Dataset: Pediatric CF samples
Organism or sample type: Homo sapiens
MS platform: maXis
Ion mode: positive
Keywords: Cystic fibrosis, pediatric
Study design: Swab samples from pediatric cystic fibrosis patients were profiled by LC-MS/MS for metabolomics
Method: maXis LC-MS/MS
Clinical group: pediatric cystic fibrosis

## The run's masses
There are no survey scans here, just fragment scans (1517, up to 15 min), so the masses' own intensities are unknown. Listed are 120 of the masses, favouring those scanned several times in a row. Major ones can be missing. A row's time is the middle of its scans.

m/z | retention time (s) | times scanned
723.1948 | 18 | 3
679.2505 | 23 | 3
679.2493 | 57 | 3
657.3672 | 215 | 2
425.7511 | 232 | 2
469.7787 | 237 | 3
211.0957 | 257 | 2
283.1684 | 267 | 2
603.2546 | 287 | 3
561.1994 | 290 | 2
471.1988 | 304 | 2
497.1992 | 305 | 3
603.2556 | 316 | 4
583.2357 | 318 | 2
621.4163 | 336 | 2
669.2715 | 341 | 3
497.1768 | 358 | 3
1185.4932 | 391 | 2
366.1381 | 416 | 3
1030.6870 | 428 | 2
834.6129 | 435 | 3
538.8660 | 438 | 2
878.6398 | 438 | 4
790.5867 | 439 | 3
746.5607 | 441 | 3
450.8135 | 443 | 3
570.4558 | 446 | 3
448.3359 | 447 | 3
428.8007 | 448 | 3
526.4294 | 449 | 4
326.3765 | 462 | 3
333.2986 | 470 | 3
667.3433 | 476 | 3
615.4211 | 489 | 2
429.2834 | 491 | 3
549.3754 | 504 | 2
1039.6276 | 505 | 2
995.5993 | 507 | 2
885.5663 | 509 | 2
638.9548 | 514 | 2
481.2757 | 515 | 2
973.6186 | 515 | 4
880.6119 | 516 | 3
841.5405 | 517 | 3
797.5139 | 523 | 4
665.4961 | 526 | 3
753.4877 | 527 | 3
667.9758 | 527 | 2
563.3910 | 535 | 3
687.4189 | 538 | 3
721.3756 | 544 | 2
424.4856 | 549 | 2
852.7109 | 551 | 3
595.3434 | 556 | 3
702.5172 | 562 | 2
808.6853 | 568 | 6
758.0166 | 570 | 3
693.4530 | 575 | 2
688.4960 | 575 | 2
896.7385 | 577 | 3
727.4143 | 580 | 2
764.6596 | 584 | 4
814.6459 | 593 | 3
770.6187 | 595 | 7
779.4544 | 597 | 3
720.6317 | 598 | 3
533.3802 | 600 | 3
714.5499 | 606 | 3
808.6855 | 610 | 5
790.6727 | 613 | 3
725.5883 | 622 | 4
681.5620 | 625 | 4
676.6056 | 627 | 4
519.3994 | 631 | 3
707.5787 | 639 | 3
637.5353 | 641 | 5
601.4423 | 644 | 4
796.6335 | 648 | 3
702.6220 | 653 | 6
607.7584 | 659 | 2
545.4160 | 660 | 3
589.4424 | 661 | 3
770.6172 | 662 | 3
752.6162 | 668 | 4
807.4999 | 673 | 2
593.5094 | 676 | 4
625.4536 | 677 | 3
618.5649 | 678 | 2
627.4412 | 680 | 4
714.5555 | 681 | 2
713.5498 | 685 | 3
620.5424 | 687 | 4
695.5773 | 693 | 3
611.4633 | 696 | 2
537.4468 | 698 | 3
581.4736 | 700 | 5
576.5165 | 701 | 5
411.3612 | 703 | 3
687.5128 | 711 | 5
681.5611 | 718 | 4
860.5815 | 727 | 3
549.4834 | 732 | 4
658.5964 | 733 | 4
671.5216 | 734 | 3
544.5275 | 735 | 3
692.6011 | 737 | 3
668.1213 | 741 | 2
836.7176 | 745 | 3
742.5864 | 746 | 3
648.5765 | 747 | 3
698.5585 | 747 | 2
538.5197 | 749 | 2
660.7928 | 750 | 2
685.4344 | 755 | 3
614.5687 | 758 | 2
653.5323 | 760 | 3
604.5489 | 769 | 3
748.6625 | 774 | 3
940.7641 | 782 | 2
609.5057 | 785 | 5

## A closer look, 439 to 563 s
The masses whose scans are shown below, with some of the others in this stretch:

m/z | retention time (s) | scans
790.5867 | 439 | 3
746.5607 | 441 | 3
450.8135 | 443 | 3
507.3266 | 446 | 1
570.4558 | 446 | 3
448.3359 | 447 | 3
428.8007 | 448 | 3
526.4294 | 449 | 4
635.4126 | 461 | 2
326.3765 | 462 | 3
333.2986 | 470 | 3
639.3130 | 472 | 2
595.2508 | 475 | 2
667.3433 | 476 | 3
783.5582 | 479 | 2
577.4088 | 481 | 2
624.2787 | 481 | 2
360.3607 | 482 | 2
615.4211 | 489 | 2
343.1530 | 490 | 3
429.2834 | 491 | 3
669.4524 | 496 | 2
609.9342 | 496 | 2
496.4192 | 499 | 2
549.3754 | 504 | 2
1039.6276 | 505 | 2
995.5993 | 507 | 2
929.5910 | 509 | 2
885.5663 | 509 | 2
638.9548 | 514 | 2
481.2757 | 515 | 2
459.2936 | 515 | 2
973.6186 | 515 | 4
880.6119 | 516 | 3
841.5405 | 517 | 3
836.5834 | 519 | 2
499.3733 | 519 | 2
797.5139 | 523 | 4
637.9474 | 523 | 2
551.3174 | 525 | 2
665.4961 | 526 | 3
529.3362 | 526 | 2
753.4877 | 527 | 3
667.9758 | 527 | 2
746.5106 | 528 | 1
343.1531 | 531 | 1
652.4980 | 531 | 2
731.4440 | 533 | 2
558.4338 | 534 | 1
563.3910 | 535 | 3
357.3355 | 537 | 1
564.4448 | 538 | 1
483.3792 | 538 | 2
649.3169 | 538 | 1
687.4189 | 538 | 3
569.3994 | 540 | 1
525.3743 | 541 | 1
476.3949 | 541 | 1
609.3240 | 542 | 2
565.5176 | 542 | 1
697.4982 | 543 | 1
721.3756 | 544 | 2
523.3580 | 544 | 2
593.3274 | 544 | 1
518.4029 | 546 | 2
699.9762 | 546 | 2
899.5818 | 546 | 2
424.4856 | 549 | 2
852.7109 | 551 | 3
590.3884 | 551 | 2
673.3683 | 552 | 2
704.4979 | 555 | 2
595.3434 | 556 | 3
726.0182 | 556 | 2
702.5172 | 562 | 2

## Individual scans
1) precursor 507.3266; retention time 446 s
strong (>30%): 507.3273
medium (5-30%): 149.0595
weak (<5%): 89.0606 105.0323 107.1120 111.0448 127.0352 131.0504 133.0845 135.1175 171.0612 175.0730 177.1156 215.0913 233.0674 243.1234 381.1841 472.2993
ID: Tentative composition C27H48NaO7+. This ion alone may not settle the call. (p = 0.74).
Peak formulas, by exact mass:
  m/z 105.0323 C7H5O+
  m/z 127.0352 C4H8NaO3+
  m/z 149.0595 C9H9O2+
  m/z 175.0730 C9H12NaO2+
  m/z 215.0913 C10H15O5+
  m/z 507.3273 C27H48NaO7+ precursor

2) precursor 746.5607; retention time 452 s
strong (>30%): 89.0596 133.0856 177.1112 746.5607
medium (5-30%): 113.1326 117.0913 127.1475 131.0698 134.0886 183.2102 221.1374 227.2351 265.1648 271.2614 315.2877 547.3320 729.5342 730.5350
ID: Tentative composition C37H80NO13+. (p = 0.53).
Candidates for C37H76O13 [M+NH4]+, with the chance of each:
  CCCCCCCCCCCCCOCCOCCOCCOCCOCCOCCOCCOCCOCCOCCOCCOCCO, p=0.28
  CC(C)CCCCCCCCCCOCCOCCOCCOCCOCCOCCOCCOCCOCCOCCOCCOCCO, p=0.04
  CCCCCCC(CCCCC)COCCOCCOCCOCCOCCOCCOCCOCCOCCOCCOCCOCCO, p=0.03
  other, p=0.65
Peak formulas, by exact mass:
  m/z 89.0596 C4H9O2+
  m/z 113.1326 C8H17+
  m/z 117.0913 C6H13O2+
  m/z 127.1475 C9H19+
  m/z 131.0698 C6H11O3+
  m/z 133.0856 C6H13O3+
  m/z 177.1112 C8H17O4+
  m/z 183.2102 C13H27+
  m/z 221.1374 C10H21O5+
  m/z 227.2351 C15H31O+
  m/z 265.1648 C12H25O6+
  m/z 271.2614 C17H35O2+
  m/z 315.2877 C19H39O3+
  m/z 547.3320 C24H51O13+
  m/z 729.5342 C37H77O13+ loss of NH3
  m/z 746.5607 C37H80NO13+ precursor

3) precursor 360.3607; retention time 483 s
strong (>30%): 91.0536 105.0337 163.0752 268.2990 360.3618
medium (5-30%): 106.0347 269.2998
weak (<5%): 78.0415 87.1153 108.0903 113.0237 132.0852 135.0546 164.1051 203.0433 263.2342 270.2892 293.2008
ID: [M]+ of C25H46N: Cetalkonium, CCCCCCCCCCCCCCCC[N+](C)(C)Cc1ccccc1, or an isomer much like it. (p = 0.94).
Peak formulas, by exact mass:
  m/z 91.0536 C7H7+
  m/z 268.2990 C18H38N+ loss of C7H8
  m/z 360.3618 C25H46N+ precursor

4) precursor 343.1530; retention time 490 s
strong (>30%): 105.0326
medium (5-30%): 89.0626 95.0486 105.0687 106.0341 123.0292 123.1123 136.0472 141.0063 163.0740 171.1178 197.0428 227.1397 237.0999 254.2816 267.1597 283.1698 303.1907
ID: C20H23O5+; most likely C20H22O5 as [M+H]+. No structure assigned. (p = 0.98).
Candidates for C20H22O5 [M+H]+, with the chance of each:
  Di(propylene glycol) dibenzoate, CC(COCC(C)OC(=O)c1ccccc1)OC(=O)c1ccccc1, p=0.31
  2-(2-benzoyloxypropoxy)propyl benzoate, CC(COC(=O)c1ccccc1)OCC(C)OC(=O)c1ccccc1, p=0.28
  other, p=0.41
Peak formulas, by exact mass:
  m/z 95.0486 C6H7O+
  m/z 105.0326 C7H5O+
  m/z 105.0687 C8H9+
  m/z 123.0292 C3H7O5+
  m/z 163.0740 C10H11O2+

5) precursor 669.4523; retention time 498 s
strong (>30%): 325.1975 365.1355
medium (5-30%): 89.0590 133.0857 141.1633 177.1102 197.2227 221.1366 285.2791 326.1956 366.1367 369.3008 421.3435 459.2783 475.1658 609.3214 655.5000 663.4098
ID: Fragments with one fitting formula: 141.1633 C10H21+, 133.0857 C6H13O3+, 89.0590 C4H9O2+. Formula: undetermined. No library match.

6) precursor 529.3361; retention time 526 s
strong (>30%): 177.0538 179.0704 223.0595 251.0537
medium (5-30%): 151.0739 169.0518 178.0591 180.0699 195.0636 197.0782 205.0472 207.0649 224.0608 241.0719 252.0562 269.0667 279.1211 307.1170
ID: Tentative composition C28H49O9+. This ion alone may not settle the call. (p = 0.86).
Peak formulas, by exact mass:
  m/z 177.0538 C10H9O3+
  m/z 179.0704 C10H11O3+
  m/z 207.0649 C11H11O4+
  m/z 223.0595 C11H11O5+
  m/z 251.0537 C12H11O6+
  m/z 279.1211 C15H19O5+

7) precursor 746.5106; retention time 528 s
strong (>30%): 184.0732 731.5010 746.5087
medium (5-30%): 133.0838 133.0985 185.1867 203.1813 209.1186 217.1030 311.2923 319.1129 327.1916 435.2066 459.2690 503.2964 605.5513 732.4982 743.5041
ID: Tentative composition C43H73NO7P+.

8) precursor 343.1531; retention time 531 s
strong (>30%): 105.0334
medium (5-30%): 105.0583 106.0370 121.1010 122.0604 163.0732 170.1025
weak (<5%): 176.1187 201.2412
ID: [M+H]+ of C20H22O5; best candidate, uncertain: Di(propylene glycol) dibenzoate, CC(COCC(C)OC(=O)c1ccccc1)OC(=O)c1ccccc1. This scan alone may not settle the call. (p = 0.57).
Candidates for C20H22O5 [M+H]+, with the chance of each:
  Di(propylene glycol) dibenzoate, CC(COCC(C)OC(=O)c1ccccc1)OC(=O)c1ccccc1, p=0.57
  2-(2-benzoyloxypropoxy)propyl benzoate, CC(COC(=O)c1ccccc1)OCC(C)OC(=O)c1ccccc1, p=0.13
  3-(3-benzoyloxypropoxy)propyl benzoate, O=C(OCCCOCCCOC(=O)c1ccccc1)c1ccccc1, p=0.10
  2-(1-benzoyloxypropan-2-yloxy)propyl benzoate, CC(COC(=O)c1ccccc1)OC(C)COC(=O)c1ccccc1, p=0.05
  other, p=0.15
Peak formulas, by exact mass:
  m/z 105.0334 C7H5O+
  m/z 121.1010 C9H13+

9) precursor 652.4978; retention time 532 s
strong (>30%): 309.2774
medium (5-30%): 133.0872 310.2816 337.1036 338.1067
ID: [M+NH4]+ of C34H66O10; a weak lead is CCCCCCCCC=CCCCCCCCC(=O)OCCOCCOCCOCCOCCOCCOCCOCCO or something close to it. (p = 0.59). Class: Fatty Acyls.
Peak formulas, by exact mass:
  m/z 309.2774 C20H37O2+

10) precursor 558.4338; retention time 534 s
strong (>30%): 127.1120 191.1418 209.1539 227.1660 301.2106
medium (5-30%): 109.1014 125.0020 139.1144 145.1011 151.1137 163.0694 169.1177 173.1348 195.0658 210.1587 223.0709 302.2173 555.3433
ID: Tentative composition C31H60NO7+. This scan alone may not settle the call. (p = 0.72).
Peak formulas, by exact mass:
  m/z 109.1014 C8H13+
  m/z 127.1120 C8H15O+
  m/z 145.1011 C11H13+
  m/z 191.1418 C13H19O+
  m/z 209.1539 C13H21O2+
  m/z 227.1660 C16H21N+•

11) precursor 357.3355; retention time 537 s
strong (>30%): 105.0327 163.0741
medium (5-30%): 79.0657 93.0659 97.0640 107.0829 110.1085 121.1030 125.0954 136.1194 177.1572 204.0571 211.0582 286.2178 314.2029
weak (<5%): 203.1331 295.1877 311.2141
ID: Tentative composition C22H45O3+. This scan alone may not settle the call.

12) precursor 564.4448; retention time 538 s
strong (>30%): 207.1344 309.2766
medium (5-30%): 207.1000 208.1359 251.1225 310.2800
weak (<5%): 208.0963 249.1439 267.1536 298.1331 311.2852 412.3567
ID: [M+NH4]+ of C30H58O8; a weak lead is CCCCCCCCC=CCCCCCCCC(=O)OCCOCCOCCOCCOCCOCCO or something close to it. (p = 0.64).
Peak formulas, by exact mass:
  m/z 207.1000 C12H15O3+
  m/z 309.2766 C20H37O2+

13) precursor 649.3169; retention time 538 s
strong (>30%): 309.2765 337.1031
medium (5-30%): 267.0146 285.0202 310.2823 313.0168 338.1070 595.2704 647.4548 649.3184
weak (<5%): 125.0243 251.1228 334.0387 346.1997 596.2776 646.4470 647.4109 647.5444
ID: Ranked ion formulas (unconfirmed): C29H49N2O14+ 0.12. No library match.

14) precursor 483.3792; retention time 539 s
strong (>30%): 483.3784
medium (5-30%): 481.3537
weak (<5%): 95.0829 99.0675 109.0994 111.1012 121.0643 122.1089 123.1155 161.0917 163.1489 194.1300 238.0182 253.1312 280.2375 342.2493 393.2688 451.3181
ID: Tentative composition C30H52NaO3+. This scan alone may not settle the call.

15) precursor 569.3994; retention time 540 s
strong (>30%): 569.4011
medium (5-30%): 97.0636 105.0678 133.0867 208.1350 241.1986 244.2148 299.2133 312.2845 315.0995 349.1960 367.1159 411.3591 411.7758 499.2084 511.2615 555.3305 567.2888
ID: Comes out with scan 12, and the two masses fit one molecule, C30H58O8, as [M+NH4]+ there and [M+Na]+ here. That would make the ion C30H58NaO8+.

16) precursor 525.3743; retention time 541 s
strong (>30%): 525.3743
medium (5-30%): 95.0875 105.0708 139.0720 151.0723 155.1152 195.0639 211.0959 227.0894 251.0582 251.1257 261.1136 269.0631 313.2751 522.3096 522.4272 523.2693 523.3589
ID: Tentative composition C28H54NaO7+. This ion alone may not settle the call.

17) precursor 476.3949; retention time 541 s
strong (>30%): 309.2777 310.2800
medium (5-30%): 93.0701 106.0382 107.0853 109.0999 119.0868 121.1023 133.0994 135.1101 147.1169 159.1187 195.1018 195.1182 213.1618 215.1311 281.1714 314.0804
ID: Tentative composition C26H54NO6+. This scan alone may not settle the call. Much of the strong signal is not assigned to this ion.

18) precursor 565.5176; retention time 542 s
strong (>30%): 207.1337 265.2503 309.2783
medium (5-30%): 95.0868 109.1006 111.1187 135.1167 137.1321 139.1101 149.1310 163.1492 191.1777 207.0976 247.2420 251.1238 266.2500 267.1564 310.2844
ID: Composition C36H69O4+; not identified further.

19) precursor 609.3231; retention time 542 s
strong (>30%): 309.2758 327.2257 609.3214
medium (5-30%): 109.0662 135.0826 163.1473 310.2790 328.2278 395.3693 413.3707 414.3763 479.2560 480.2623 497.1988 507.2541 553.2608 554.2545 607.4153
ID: Mass differences fit C4H8 to 553.2608. Fragments with one fitting formula: 163.1473 C12H19+. Formula: undetermined. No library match.

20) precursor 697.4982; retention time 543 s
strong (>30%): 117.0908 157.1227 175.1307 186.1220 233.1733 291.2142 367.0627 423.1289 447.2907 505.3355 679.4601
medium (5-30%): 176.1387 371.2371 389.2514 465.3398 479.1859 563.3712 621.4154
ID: Fragments with one fitting formula: 117.0908 C6H13O2+. Formula: undetermined. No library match.

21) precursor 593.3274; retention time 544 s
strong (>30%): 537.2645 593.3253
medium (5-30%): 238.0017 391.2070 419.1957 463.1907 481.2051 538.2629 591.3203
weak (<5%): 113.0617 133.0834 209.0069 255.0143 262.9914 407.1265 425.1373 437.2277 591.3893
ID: Tentative composition C30H50NaO10+. (p = 0.57).
Peak formulas, by exact mass:
  m/z 209.0069 C9H5O6+
  m/z 391.2070 C20H32NaO6+
  m/z 463.1907 C22H32NaO9+
  m/z 481.2051 C22H34NaO10+
  m/z 537.2645 C26H42NaO10+ loss of C4H8
  m/z 593.3253 C30H50NaO10+ precursor

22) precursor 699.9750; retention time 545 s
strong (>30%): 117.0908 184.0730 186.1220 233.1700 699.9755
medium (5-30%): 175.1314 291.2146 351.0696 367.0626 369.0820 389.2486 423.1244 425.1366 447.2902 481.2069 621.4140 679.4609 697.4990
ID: Fragments with one fitting formula: 117.0908 C6H13O2+. Formula: undetermined. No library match.

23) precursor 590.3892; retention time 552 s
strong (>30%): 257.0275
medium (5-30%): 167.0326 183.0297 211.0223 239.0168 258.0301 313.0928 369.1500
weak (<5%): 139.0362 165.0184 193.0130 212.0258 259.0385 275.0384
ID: Tentative composition C30H56NO10+. (p = 0.69).
Peak formulas, by exact mass:
  m/z 165.0184 C8H5O4+
  m/z 167.0326 C8H7O4+
  m/z 193.0130 C9H5O5+
  m/z 211.0223 C9H7O6+
  m/z 239.0168 C10H7O7+
  m/z 257.0275 C10H9O8+
  m/z 275.0384 C10H11O9+

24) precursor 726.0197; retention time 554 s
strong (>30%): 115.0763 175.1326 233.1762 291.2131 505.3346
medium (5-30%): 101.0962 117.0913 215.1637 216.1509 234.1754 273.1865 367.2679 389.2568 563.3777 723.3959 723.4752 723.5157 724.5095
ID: Fragments with one fitting formula: 117.0913 C6H13O2+, 101.0962 C6H13O+. Formula: undetermined. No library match.

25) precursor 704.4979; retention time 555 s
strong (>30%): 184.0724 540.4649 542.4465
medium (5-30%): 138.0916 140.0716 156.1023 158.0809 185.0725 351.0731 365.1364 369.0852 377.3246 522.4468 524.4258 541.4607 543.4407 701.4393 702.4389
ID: Mass differences fit C6H10O5 to 542.4465. Fragments with one fitting formula: 158.0809 C7H12NO3+, 138.0916 C8H12NO+. Formula: undetermined. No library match.

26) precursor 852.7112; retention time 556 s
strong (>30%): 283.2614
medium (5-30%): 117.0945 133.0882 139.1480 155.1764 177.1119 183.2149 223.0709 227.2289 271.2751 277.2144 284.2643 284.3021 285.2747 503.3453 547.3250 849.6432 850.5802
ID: Fragments with one fitting formula: 139.1480 C10H19+. Formula: undetermined. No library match.

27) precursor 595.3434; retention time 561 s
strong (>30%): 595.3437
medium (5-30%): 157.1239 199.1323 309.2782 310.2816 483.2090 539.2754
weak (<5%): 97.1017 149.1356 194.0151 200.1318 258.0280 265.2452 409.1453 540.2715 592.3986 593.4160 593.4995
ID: Fragments with one fitting formula: 97.1017 C7H13+. Formula: undetermined. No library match.

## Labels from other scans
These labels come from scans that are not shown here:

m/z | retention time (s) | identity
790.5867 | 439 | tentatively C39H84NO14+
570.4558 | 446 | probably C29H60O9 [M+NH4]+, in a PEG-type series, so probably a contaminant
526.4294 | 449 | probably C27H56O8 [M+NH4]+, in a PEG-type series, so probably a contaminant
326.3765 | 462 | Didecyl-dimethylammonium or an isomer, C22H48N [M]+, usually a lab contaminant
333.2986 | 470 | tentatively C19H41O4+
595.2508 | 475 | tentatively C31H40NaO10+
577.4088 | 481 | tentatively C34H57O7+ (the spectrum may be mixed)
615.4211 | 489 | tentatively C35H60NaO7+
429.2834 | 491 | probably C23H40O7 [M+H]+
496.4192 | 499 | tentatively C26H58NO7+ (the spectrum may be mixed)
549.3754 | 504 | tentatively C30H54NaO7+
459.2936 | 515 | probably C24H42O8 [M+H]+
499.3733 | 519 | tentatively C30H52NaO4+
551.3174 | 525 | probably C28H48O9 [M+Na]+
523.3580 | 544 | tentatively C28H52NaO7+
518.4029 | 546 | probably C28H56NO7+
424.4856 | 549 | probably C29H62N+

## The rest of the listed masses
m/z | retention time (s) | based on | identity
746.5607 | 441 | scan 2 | tentatively C37H80NO13+
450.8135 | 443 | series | likely an ethoxylated polymer, one of a series with steps of C2H4O
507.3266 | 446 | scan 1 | tentatively C27H48NaO7+
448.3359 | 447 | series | likely an ethoxylated polymer, one of a series with steps of C2H4O
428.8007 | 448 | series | likely an ethoxylated polymer, one of a series with steps of C2H4O
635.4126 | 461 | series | likely an ethoxylated polymer, one of a series with steps of C2H4O
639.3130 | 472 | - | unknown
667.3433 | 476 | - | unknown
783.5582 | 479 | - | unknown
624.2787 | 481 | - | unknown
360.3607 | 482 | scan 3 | Cetalkonium or an isomer, C25H46N [M]+, usually a lab contaminant
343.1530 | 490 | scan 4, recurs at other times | probably C20H22O5 [M+H]+ (perhaps background, or a peak's tail)
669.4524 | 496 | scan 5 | unknown
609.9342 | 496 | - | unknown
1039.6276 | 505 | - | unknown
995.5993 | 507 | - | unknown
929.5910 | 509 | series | likely an ethoxylated polymer, one of a series with steps of C2H4O
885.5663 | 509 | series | likely an ethoxylated polymer, one of a series with steps of C2H4O
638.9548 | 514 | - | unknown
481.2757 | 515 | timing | probably [M+Na]+ of the molecule that gives 459.2936 (C24H42O8)
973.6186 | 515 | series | likely an ethoxylated polymer, one of a series with steps of C2H4O
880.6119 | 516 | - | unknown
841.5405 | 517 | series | likely an ethoxylated polymer, one of a series with steps of C2H4O
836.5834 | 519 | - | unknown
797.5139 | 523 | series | likely an ethoxylated polymer, one of a series with steps of C2H4O
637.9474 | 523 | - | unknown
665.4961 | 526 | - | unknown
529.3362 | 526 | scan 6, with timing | probably [M+H]+ of the molecule that gives 551.3174 (C28H48O9)
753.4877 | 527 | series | likely an ethoxylated polymer, one of a series with steps of C2H4O
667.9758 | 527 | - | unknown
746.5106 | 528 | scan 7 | tentatively C43H73NO7P+
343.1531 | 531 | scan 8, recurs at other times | tentatively Di(propylene glycol) dibenzoate, C20H22O5 [M+H]+, usually a lab contaminant (perhaps background, or a peak's tail)
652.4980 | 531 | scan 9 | tentatively CCCCCCCCC=CCCCCCCCC(=O)OCCOCCOCCOCCOCCOCCOCCOCCO or an isomer, C34H66O10 [M+NH4]+, usually a lab contaminant
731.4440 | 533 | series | likely an ethoxylated polymer, one of a series with steps of C2H4O
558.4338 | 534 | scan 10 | tentatively C31H60NO7+
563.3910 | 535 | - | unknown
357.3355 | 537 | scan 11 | tentatively C22H45O3+
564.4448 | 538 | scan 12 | tentatively CCCCCCCCC=CCCCCCCCC(=O)OCCOCCOCCOCCOCCOCCO or an isomer, C30H58O8 [M+NH4]+, usually a lab contaminant
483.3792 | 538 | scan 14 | tentatively C30H52NaO3+
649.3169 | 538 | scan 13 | unknown
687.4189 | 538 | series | likely an ethoxylated polymer, one of a series with steps of C2H4O
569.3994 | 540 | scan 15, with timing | probably [M+Na]+ of the molecule that gives 564.4448 (tentatively CCCCCCCCC=CCCCCCCCC(=O)OCCOCCOCCOCCOCCOCCO or an isomer), usually a lab contaminant
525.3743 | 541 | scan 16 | tentatively C28H54NaO7+
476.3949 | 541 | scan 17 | tentatively C26H54NO6+ (the spectrum may be mixed)
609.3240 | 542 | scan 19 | unknown
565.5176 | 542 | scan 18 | probably C36H69O4+
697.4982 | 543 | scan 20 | unknown
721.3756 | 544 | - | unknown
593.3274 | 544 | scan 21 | tentatively C30H50NaO10+
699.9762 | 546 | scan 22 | unknown
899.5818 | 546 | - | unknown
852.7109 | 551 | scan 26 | unknown
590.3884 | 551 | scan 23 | tentatively C30H56NO10+
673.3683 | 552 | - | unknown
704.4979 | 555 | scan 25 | unknown
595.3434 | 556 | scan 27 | unknown
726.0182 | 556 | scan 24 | unknown
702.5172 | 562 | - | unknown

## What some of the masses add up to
- At 515 s, 2 masses probably come from one molecule, C24H42O8: 459.2936 [M+H]+ and 481.2757 [M+Na]+.
- At 525 s, 2 masses probably come from one molecule, C28H48O9: 551.3174 [M+Na]+ and 529.3362 [M+H]+.
- At 538 s, 2 masses probably come from one molecule, tentatively CCCCCCCCC=CCCCCCCCC(=O)OCCOCCOCCOCCOCCOCCO or an isomer (C30H58O8), usually a lab contaminant: 564.4448 [M+NH4]+ and 569.3994 [M+Na]+.